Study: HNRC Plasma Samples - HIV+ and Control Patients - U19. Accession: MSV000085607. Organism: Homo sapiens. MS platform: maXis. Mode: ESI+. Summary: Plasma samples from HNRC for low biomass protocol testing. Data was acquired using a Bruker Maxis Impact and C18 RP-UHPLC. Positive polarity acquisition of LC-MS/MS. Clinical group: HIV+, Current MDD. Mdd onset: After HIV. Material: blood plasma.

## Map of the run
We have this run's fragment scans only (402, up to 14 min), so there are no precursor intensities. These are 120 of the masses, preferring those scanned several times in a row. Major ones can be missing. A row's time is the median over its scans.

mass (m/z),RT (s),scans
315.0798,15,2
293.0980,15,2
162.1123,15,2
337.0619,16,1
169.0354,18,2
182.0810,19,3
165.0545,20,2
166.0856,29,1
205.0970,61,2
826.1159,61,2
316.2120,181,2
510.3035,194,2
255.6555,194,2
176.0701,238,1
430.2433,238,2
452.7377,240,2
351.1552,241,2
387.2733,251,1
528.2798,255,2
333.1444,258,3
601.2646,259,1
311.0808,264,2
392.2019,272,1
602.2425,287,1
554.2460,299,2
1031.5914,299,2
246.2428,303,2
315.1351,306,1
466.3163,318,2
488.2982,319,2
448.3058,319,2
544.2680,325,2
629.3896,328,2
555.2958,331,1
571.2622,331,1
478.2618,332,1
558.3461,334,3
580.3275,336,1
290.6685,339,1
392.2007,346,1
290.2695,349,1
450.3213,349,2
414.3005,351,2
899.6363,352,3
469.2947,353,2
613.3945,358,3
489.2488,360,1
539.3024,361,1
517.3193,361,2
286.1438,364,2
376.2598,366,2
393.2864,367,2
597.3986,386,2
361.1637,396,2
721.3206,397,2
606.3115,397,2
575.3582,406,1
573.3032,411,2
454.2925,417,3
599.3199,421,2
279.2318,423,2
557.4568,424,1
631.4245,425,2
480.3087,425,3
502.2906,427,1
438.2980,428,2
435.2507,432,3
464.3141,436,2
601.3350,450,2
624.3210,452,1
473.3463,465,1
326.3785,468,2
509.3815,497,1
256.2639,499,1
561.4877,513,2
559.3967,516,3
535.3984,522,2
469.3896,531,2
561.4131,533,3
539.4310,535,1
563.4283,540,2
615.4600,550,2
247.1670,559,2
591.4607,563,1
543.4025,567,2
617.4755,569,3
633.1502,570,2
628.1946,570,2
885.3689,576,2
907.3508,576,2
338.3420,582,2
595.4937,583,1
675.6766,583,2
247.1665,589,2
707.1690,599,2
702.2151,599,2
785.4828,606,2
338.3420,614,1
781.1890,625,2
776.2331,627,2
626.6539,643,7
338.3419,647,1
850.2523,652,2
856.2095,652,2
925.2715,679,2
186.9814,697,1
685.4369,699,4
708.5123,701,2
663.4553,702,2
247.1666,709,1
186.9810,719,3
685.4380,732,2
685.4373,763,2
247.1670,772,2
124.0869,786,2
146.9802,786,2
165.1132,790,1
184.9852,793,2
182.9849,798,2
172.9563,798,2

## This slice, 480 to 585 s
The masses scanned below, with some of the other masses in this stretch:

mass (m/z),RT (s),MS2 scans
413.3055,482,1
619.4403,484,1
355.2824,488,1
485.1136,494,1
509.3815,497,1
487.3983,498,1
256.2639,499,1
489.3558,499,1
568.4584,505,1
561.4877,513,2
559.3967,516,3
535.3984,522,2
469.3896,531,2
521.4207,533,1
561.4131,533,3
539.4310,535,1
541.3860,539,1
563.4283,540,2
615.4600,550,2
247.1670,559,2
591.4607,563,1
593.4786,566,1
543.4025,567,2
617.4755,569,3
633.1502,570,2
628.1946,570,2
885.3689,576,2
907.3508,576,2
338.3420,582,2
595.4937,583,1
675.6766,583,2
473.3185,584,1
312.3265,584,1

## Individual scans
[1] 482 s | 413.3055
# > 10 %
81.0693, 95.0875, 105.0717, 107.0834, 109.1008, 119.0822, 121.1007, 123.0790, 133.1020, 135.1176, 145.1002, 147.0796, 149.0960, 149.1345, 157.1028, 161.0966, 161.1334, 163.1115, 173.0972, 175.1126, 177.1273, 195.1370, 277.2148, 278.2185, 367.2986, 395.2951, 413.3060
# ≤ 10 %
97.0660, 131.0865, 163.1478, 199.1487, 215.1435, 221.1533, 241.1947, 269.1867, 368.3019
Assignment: Likely formula C27H40O3 ([M+H]+, ion C27H41O3+). Confidence 0.92. Class: Steroids and steroid derivatives.
Chance of each structure for C27H40O3 [M+H]+: CC(CCCC(C)C1CCC2C3C=CC4=CC(=O)CCC4(C)C3CCC12C)C(=O)O (in silico) 0.15 | COC(=O)CCCCC(C)C1CCC2C3C=CC4=CC(=O)CCC4(C)C3CCC12C 0.04 | none of these 0.81
Annotated peaks: 81.0693 C6H9+ | 109.1008 C8H13+ | 121.1007 C9H13+ | 133.1020 C10H13+ | 135.1176 C10H15+ | 145.1002 C11H13+ | 147.0796 C10H11O+ | 149.0960 C10H13O+ | 161.0966 C11H13O+ | 163.1115 C11H15O+ | 163.1478 C12H19+ | 175.1126 C12H15O+ | 177.1273 C12H17O+ | 195.1370 C12H19O2+ | 199.1487 C15H19+ | 215.1435 C15H19O+ loss of C12H22O2 | 221.1533 C14H21O2+ loss of C13H20O | 241.1947 C18H25+ loss of C9H16O3 | 367.2986 C26H39O+ loss of CH2O2 | 395.2951 C27H39O2+ loss of H2O | 413.3060 C27H41O3+ precursor

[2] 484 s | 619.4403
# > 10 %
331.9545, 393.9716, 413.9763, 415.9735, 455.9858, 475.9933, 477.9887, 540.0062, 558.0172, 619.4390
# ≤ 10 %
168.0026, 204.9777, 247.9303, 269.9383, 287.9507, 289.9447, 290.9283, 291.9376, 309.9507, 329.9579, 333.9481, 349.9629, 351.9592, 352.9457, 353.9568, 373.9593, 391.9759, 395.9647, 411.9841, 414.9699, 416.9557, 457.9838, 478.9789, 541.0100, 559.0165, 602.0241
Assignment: Ion formula probably C31H64NaO10+. This ion alone may not settle the call. Much of the strong signal is not assigned to this ion.

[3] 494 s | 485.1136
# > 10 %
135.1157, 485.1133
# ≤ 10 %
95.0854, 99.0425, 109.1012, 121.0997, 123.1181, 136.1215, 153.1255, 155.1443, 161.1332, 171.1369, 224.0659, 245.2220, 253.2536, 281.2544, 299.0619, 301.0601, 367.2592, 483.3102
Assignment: Ion formula probably C23H21F3N2NaO3S+. This ion alone may not settle the call.

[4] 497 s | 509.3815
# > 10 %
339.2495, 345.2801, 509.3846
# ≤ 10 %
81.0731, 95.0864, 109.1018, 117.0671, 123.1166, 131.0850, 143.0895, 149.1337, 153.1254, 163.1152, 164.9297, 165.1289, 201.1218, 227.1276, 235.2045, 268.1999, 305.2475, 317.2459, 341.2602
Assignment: Ion formula probably C30H53O6+. This scan alone may not settle the call.

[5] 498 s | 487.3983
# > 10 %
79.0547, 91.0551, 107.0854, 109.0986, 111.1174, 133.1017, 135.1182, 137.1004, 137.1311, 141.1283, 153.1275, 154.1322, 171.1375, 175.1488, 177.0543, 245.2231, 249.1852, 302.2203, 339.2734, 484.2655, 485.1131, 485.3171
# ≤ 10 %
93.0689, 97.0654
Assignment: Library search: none. Formula: undetermined. Small ions: 153.1275 C10H17O+, 107.0854 C8H11+, 79.0547 C6H7+.

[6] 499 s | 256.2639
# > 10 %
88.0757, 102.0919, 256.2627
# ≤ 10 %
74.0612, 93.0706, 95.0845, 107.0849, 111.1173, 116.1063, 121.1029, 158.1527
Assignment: [M+H]+ of C16H33NO; a weak lead is Palmitamide, CCCCCCCCCCCCCCCC(N)=O or something close to it. Confidence 0.59. Class: Fatty Acyls.
Chance of each structure for C16H33NO [M+H]+: Palmitamide, CCCCCCCCCCCCCCCC(N)=O 0.42 | none of these 0.58
Annotated peaks: 88.0757 C4H10NO+ loss of C12H24 | 93.0706 C7H9+ | 95.0845 C7H11+ | 102.0919 C5H12NO+ loss of C11H22 | 107.0849 C8H11+ | 111.1173 C8H15+ loss of C8H19NO | 116.1063 C6H14NO+ loss of C10H20 | 256.2627 C16H34NO+ precursor

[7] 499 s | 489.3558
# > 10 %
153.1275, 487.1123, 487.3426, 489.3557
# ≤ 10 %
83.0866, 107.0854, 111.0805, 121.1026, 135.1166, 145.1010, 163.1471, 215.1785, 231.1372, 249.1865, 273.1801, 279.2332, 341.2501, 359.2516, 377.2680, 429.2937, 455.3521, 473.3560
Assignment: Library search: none. Formula: undetermined. Small ions: 153.1275 C10H17O+, 145.1010 C11H13+, 135.1166 C10H15+, 111.0805 C7H11O+, 107.0854 C8H11+.

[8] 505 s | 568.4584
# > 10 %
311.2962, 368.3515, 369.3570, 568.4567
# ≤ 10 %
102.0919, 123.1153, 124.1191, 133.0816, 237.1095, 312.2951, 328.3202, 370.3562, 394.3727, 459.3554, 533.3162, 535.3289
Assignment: Likely formula C33H61NO6 ([M+H]+, ion C33H62NO6+). This scan alone may not settle the call. Confidence 0.82.
Chance of each structure for C33H61NO6 [M+H]+: CCCCCCCCCCCCCCCCCC(=O)OCCN1C(C)(C)CC(OC(=O)CCC(=O)O)CC1(C)C (in silico) 0.18 | none of these 0.82
Annotated peaks: 102.0919 C5H12NO+ | 328.3202 C20H42NO2+ | 368.3515 C23H46NO2+ | 568.4567 C33H62NO6+ precursor

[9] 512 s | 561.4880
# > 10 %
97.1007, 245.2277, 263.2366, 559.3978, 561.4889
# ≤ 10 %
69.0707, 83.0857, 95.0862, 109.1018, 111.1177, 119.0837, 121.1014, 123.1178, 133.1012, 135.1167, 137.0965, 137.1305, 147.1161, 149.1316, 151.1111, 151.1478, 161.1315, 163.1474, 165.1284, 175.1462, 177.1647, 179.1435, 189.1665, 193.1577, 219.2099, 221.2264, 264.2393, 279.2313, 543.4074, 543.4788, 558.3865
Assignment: Ion formula C36H65O4+; adduct and structure open.

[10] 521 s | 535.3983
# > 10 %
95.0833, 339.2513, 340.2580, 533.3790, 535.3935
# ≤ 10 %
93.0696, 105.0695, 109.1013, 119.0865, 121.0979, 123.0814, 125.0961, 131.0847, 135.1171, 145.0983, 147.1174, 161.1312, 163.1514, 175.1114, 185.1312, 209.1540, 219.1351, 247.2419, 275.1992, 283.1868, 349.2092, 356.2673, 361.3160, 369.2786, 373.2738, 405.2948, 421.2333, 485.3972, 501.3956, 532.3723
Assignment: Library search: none. Formula: undetermined. Small ions: 131.0847 C10H11+, 125.0961 C8H13O+, 109.1013 C8H13+, 105.0695 C8H9+.

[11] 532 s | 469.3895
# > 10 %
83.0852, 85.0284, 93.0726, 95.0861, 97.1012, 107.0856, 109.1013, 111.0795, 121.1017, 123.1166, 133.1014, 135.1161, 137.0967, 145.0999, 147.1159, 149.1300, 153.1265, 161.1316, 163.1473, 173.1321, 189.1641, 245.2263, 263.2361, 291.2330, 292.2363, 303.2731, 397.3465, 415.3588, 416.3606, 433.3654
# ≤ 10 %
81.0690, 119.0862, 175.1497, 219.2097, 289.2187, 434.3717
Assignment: Ion formula probably C28H53O5+. Confidence 0.71.
Annotated peaks: 81.0690 C6H9+ | 83.0852 C6H11+ | 85.0284 C4H5O2+ | 95.0861 C7H11+ | 97.1012 C7H13+ | 107.0856 C8H11+ | 109.1013 C8H13+ | 111.0795 C7H11O+ | 119.0862 C9H11+ | 121.1017 C9H13+ | 123.1166 C9H15+ | 133.1014 C10H13+ | 135.1161 C10H15+ | 137.0967 C9H13O+ | 147.1159 C11H15+ | 153.1265 C10H17O+ | 161.1316 C12H17+ | 163.1473 C12H19+ | 173.1321 C13H17+ | 189.1641 C14H21+ | 219.2097 C16H27+ | 245.2263 C18H29+ | 263.2361 C18H31O+ | 397.3465 C28H45O+

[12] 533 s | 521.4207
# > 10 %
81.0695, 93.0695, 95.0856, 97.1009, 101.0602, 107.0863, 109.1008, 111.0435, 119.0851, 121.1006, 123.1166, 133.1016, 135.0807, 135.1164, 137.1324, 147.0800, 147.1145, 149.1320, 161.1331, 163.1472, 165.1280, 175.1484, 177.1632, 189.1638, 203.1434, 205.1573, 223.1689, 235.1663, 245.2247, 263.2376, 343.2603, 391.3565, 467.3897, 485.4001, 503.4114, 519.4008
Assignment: Ion formula probably C32H57O5+. This scan alone may not settle the call. Confidence 0.71.
Annotated peaks: 81.0695 C6H9+ | 93.0695 C7H9+ | 95.0856 C7H11+ | 97.1009 C7H13+ | 101.0602 C5H9O2+ | 107.0863 C8H11+ | 109.1008 C8H13+ | 111.0435 C6H7O2+ | 119.0851 C9H11+ | 121.1006 C9H13+ | 123.1166 C9H15+ | 133.1016 C10H13+ | 135.0807 C9H11O+ | 135.1164 C10H15+ | 137.1324 C10H17+ | 147.0800 C10H11O+ | 149.1320 C11H17+ | 161.1331 C12H17+ | 163.1472 C12H19+ | 165.1280 C11H17O+ | 175.1484 C13H19+ | 177.1632 C13H21+ | 189.1638 C14H21+ | 203.1434 C14H19O+ | 223.1689 C14H23O2+ | 263.2376 C18H31O+ | 391.3565 C26H47O2+ loss of C6H10O3 | 467.3897 C32H51O2+ loss of 3 H2O | 485.4001 C32H53O3+ loss of 2 H2O

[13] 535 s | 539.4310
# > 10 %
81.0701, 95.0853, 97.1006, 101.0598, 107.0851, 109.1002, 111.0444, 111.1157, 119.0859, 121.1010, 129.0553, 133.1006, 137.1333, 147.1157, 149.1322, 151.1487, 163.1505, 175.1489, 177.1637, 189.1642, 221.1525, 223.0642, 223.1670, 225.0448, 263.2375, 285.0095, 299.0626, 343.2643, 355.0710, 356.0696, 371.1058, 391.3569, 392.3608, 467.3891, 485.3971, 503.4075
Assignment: Likely siloxane background ion. Confidence 0.95.

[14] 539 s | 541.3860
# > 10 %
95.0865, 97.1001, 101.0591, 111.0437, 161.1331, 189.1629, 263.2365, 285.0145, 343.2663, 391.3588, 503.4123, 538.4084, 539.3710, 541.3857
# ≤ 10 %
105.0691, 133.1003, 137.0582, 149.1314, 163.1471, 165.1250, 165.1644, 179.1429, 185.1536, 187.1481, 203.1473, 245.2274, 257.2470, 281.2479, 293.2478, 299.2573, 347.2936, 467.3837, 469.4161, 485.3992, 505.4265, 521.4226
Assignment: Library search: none. Formula: undetermined. Mass differences fit C2H2O3 to 467.3837. Small ions: 111.0437 C6H7O2+, 105.0691 C8H9+.

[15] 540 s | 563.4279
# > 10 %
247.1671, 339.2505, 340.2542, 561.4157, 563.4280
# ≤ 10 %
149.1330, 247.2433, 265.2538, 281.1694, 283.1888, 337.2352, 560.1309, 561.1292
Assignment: Ion formula probably C32H60NaO6+. Confidence 0.59.
Annotated peaks: 247.1671 C14H24NaO2+ | 339.2505 C18H36NaO4+ | 563.4280 C32H60NaO6+ precursor

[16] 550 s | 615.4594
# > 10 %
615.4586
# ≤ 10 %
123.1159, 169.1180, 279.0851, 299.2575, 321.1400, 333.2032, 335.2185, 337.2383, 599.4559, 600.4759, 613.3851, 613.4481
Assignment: Ion formula probably C36H64NaO6+. This scan alone may not settle the call.

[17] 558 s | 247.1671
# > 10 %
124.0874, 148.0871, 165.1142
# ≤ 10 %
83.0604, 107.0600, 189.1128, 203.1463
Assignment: Ion formula probably C12H19N6+. Confidence 0.74.
Annotated peaks: 83.0604 C4H7N2+ loss of C8H12N4 | 107.0600 C6H7N2+ loss of C6H12N4 | 124.0874 C6H10N3+ loss of C6H9N3 | 148.0871 C8H10N3+ loss of C4H9N3 | 165.1142 C8H13N4+ loss of C4H6N2

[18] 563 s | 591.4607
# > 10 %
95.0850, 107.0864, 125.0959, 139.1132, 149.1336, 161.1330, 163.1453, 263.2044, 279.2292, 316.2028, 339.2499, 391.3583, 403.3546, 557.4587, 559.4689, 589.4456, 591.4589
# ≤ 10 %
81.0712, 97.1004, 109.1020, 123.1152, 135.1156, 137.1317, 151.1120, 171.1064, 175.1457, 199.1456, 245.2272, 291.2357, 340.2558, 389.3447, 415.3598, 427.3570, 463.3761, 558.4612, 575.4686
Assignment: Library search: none. Formula: undetermined. Small ions: 161.1330 C12H17+, 151.1120 C10H15O+, 125.0959 C8H13O+, 95.0850 C7H11+.

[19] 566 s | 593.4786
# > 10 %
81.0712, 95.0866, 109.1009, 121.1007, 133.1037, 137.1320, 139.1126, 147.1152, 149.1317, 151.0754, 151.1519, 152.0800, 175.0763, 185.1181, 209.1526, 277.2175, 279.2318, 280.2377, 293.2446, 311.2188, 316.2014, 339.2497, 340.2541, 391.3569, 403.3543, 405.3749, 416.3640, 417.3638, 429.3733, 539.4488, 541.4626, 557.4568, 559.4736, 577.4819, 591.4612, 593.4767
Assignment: Ion formula probably C36H65O6+.

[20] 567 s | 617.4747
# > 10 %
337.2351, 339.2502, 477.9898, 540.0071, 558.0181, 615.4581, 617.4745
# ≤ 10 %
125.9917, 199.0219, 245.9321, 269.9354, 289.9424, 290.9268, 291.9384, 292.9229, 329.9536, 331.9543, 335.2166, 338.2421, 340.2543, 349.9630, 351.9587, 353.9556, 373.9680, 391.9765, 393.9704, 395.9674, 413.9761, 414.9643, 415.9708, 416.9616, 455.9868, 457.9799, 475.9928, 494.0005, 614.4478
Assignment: Ion formula probably C36H66NaO6+. This scan alone may not settle the call.

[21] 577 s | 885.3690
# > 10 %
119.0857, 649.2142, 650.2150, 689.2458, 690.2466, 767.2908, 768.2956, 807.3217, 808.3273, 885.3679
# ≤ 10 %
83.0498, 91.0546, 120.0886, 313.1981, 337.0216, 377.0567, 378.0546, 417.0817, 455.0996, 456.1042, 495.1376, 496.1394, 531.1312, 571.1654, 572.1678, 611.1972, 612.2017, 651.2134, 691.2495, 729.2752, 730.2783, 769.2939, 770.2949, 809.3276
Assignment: Tentatively CC(C)(c1ccccc1)c1ccc(OP2(=O)OCC3(CO2)COP(=O)(Oc2ccc(C(C)(C)c4ccccc4)cc2C(C)(C)c2ccccc2)OC3)c(C(C)(C)c2ccccc2)c1 (C53H58O8P2, [M+H]+). Confidence 0.55.
Chance of each structure for C53H58O8P2 [M+H]+: CC(C)(c1ccccc1)c1ccc(OP2(=O)OCC3(CO2)COP(=O)(Oc2ccc(C(C)(C)c4ccccc4)cc2C(C)(C)c2ccccc2)OC3)c(C(C)(C)c2ccccc2)c1 0.55 | none of these 0.45
Annotated peaks: 91.0546 C7H7+ | 119.0857 C9H11+ | 377.0567 C21H14O5P+ | 495.1376 C37H19O2+ | 649.2142 C42H34O5P+ | 689.2458 C45H38O5P+ | 729.2752 C41H47O8P2+ loss of C12H12 | 807.3217 C47H53O8P2+ loss of C6H6 | 885.3679 C53H59O8P2+ precursor

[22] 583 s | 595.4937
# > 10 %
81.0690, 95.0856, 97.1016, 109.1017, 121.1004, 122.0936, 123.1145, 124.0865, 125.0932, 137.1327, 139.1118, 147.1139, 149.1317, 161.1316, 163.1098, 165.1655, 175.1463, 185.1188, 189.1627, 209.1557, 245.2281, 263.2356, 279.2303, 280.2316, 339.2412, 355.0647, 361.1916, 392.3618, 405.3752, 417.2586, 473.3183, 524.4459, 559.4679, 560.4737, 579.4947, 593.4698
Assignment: Ion formula probably C36H67O6+.

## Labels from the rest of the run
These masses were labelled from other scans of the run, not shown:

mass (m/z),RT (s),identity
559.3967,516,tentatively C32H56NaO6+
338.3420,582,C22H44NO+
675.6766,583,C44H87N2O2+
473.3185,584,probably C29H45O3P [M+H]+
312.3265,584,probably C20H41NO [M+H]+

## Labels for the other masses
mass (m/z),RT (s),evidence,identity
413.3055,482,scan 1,probably C27H40O3 [M+H]+
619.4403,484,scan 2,tentatively C31H64NaO10+ (the spectrum may be mixed)
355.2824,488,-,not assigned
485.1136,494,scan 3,tentatively C23H21F3N2NaO3S+
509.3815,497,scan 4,tentatively C30H53O6+
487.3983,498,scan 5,not assigned
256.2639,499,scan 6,"tentatively Palmitamide or an isomer, C16H33NO [M+H]+, usually a lab contaminant"
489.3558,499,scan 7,not assigned
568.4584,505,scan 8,probably C33H61NO6 [M+H]+
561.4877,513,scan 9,probably C36H65O4+
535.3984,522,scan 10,not assigned
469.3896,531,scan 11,tentatively C28H53O5+
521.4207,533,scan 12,tentatively C32H57O5+
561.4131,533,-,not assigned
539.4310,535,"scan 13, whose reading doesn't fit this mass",not assigned
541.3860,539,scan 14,not assigned
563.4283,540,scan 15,tentatively C32H60NaO6+
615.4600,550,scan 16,tentatively C36H64NaO6+
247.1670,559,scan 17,tentatively C12H19N6+
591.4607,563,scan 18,not assigned
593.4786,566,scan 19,tentatively C36H65O6+
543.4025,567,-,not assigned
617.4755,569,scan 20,tentatively C36H66NaO6+
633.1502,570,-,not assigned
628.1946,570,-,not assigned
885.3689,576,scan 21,"tentatively CC(C)(c1ccccc1)c1ccc(OP2(=O)OCC3(CO2)COP(=O)(Oc2ccc(C(C)(C)c4ccccc4)cc2C(C)(C)c2ccccc2)OC3)c(C(C)(C)c2ccccc2)c1, C53H58O8P2 [M+H]+, usually a lab contaminant"
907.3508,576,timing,"probably [M+Na]+ of the molecule that gives 885.3689 (C53H58O8P2), usually a lab contaminant"
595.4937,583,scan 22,tentatively C36H67O6+

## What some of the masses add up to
- At 576 s, 2 masses probably come from one molecule, tentatively CC(C)(c1ccccc1)c1ccc(OP2(=O)OCC3(CO2)COP(=O)(Oc2ccc(C(C)(C)c4ccccc4)cc2C(C)(C)c2ccccc2)OC3)c(C(C)(C)c2ccccc2)c1 (C53H58O8P2), usually a lab contaminant: 885.3689 [M+H]+ and 907.3508 [M+Na]+.